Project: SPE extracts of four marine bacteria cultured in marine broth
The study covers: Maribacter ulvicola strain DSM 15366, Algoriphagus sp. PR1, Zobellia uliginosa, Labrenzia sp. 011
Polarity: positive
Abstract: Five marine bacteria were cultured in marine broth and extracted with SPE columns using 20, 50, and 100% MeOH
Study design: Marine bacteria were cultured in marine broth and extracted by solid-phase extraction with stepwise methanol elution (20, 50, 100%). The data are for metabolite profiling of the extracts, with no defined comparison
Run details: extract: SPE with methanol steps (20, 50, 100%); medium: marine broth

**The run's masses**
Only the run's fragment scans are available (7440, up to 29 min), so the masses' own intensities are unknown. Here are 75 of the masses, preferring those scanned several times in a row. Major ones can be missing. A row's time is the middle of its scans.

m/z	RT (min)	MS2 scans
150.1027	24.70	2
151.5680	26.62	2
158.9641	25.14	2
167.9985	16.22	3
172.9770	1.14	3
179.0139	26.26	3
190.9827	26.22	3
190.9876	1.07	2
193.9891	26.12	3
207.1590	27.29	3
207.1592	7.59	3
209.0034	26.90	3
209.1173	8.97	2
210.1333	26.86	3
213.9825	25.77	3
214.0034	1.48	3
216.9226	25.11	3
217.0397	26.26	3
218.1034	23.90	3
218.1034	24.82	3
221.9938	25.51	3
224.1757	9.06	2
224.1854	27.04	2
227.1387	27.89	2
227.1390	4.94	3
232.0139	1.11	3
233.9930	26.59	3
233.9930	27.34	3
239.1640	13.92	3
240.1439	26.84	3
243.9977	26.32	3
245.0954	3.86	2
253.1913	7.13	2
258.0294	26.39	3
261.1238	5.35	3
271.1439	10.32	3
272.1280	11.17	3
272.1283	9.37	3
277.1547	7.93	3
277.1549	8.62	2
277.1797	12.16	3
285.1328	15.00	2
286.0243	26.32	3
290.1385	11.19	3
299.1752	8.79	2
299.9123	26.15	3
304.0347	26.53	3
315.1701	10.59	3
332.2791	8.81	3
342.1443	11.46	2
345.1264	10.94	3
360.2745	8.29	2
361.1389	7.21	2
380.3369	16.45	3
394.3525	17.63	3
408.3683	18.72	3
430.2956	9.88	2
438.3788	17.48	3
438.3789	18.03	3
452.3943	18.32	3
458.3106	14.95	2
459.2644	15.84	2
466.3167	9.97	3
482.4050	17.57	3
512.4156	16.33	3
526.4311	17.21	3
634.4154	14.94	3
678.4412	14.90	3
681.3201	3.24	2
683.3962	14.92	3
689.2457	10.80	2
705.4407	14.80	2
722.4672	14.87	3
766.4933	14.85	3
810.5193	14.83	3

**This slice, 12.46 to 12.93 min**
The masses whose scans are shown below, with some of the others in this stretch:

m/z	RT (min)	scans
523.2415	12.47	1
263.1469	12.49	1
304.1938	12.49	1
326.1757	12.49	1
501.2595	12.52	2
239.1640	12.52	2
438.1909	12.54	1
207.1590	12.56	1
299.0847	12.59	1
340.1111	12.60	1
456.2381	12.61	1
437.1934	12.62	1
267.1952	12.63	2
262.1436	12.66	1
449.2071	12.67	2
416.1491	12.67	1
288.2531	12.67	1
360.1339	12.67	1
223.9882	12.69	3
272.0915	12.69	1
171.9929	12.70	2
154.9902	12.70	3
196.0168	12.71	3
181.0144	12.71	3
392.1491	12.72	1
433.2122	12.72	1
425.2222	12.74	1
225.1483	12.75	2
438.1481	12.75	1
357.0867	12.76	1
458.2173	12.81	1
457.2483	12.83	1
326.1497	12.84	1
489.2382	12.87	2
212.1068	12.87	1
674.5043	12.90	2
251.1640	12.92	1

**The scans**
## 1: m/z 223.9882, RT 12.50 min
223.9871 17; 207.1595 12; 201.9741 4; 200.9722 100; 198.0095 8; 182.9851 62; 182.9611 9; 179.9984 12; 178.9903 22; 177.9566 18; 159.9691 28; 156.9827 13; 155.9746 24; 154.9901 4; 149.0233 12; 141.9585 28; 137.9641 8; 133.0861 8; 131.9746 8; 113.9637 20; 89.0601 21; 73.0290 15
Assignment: Likely inorganic or metal-containing ion. Estimated probability 0.80.

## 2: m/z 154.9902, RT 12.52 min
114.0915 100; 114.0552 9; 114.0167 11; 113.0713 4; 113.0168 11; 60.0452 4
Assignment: No confident formula. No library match.

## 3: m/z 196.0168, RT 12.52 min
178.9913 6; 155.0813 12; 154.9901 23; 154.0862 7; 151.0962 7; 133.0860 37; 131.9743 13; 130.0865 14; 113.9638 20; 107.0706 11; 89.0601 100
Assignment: No confident formula. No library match.

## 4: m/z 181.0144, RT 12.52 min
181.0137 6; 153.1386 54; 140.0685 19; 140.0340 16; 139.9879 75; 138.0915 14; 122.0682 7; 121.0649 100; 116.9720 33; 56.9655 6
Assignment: No confident formula. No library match.

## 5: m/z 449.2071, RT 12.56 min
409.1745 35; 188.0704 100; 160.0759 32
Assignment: Tentative composition C26H29N2O5+. Estimated probability 0.54.
Candidates for C26H28N2O5 [M+H]+, with the chance of each: COc1cc(C)c2[nH]ccc2c1C(=O)N1CCC(O)(C2CC2)CC1c1ccc(C(=O)O)cc1: 0.11; other: 0.89
Fragment ions: 160.0759: C10H10NO+; 188.0704: C11H10NO2+; 409.1745: C23H25N2O5+

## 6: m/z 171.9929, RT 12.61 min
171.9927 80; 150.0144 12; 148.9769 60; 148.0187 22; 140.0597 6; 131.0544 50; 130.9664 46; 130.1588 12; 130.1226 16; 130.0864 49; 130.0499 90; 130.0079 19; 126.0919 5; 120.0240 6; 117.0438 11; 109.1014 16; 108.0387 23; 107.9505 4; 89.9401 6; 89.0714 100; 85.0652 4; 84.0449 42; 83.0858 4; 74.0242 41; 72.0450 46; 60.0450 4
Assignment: By mass alone: 74.0242 C2H4NO2+. No confident formula. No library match.

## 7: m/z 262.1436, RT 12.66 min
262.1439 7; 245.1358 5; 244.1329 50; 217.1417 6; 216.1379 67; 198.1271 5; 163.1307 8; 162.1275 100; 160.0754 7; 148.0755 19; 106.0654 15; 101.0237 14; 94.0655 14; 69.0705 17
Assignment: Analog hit: 3-[N-(4-methylphenyl)carbamoyl]propanoic acid | Cc1ccc(NC(=O)CCC(=O)O)cc1 | [M+H]+ | delta +54.0470 | +C4H6. That gives C15H19NO3 ([M+H]+). The formula is firmer than the structure.
Fragment ions: 101.0237: C4H5O3+; 106.0654: C7H8N+; 162.1275: C11H16N+; 198.1271: C14H16N+; 216.1379: C14H18NO+; 244.1329: C15H18NO2+; 262.1439: C15H20NO3+ (precursor)

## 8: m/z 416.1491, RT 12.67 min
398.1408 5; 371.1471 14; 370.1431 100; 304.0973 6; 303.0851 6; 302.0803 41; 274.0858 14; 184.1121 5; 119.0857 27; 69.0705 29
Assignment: Tentative composition C25H22NO5+. Estimated probability 0.81.
Fragment ions: 69.0705: C5H9+; 119.0857: C9H11+; 184.1121: C13H14N+; 274.0858: C18H12NO2+; 302.0803: C19H12NO3+; 304.0973: C19H14NO3+; 370.1431: C24H20NO3+; 398.1408: C25H20NO4+

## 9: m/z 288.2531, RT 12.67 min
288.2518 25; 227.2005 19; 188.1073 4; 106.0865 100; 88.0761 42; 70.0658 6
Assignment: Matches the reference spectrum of Lauryl diethanolamide. Formula C16H33NO3, ion [M+H]+, structure CCCCCCCCCCCC(=O)N(CCO)CCO. Chain, branch and double-bond positions are not determined. Belongs to Lipids and lipid-like molecules / Fatty Acyls.
Fragment ions: 70.0658: C4H8N+; 88.0761: C4H10NO+; 106.0865: C4H12NO2+; 227.2005: C14H27O2+; 288.2518: C16H34NO3+ (precursor)

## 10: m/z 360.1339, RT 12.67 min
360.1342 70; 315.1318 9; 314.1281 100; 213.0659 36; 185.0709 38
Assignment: Likely O=C(NC(Cc1ccccc1)C(=O)O)c1nccc2c1[nH]c1ccccc12 (C21H17N3O3, [M+H]+). Estimated probability 0.74. Class: Carboxylic acids and derivatives.
Candidates for C21H17N3O3 [M+H]+, with the chance of each: O=C(NC(Cc1ccccc1)C(=O)O)c1nccc2c1[nH]c1ccccc12: 0.74; other: 0.26
Fragment ions: 185.0709: C11H9N2O+; 213.0659: C12H9N2O2+; 314.1281: C20H16N3O+; 360.1342: C21H18N3O3+ (precursor)

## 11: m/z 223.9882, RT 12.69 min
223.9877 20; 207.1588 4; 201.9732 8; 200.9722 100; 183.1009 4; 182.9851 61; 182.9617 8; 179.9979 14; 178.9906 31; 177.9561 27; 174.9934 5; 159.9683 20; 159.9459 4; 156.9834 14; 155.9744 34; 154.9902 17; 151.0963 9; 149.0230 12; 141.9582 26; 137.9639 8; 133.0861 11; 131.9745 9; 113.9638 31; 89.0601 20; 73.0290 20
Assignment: Likely inorganic or metal-containing ion. Estimated probability 0.80.

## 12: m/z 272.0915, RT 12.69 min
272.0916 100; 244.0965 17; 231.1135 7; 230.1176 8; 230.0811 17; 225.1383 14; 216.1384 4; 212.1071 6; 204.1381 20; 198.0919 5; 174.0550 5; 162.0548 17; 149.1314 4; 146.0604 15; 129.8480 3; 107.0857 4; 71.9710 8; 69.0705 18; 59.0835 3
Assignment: Mass differences fit CO to 244.0965, C2H2O to 230.0811, C2H2O3 to 198.0919. By mass alone: 107.0857 C8H11+, 69.0705 C5H9+. No confident formula. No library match.

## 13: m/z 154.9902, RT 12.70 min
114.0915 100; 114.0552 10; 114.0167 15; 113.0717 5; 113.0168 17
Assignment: No confident formula. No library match.

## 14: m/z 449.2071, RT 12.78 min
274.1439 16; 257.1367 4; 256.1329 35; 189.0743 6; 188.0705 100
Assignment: Tentative composition C26H29N2O5+. Estimated probability 0.68.
Fragment ions: 188.0705: C11H10NO2+; 256.1329: C16H18NO2+; 274.1439: C16H20NO3+

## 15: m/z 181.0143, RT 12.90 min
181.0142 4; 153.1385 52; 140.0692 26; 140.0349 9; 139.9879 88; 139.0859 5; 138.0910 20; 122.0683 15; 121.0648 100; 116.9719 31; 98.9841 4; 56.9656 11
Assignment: No confident formula. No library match.

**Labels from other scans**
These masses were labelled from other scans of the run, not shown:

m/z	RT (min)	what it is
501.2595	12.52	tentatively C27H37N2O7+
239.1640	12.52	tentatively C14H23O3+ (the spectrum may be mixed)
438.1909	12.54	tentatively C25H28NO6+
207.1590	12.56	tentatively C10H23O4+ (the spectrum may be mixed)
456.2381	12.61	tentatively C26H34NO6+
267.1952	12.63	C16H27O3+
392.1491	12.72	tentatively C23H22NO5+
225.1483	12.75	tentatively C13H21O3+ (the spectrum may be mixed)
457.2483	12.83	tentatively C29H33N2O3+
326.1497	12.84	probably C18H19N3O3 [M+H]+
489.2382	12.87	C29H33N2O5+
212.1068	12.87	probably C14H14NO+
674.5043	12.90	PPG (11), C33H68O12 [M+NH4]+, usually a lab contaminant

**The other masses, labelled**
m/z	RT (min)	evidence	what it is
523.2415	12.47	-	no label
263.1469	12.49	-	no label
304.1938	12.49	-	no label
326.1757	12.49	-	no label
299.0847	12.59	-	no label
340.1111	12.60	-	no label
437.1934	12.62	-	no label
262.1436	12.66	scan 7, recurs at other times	probably C15H19NO3 [M+H]+ (perhaps background, or a peak's tail)
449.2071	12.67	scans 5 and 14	tentatively C26H29N2O5+
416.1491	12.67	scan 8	tentatively C25H22NO5+
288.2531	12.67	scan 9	putatively Lauryl diethanolamide or an isomer, C16H33NO3 [M+H]+, usually a lab contaminant
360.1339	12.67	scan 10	likely O=C(NC(Cc1ccccc1)C(=O)O)c1nccc2c1[nH]c1ccccc12, C21H17N3O3 [M+H]+
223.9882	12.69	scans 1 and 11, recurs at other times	probably an inorganic or metal-containing ion (perhaps background, or a peak's tail)
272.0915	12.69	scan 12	no label
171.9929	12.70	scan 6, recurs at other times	no label (perhaps background, or a peak's tail)
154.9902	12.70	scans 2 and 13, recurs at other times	no label (perhaps background, or a peak's tail)
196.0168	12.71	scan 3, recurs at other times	no label (perhaps background, or a peak's tail)
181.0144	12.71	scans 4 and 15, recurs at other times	no label (perhaps background, or a peak's tail)
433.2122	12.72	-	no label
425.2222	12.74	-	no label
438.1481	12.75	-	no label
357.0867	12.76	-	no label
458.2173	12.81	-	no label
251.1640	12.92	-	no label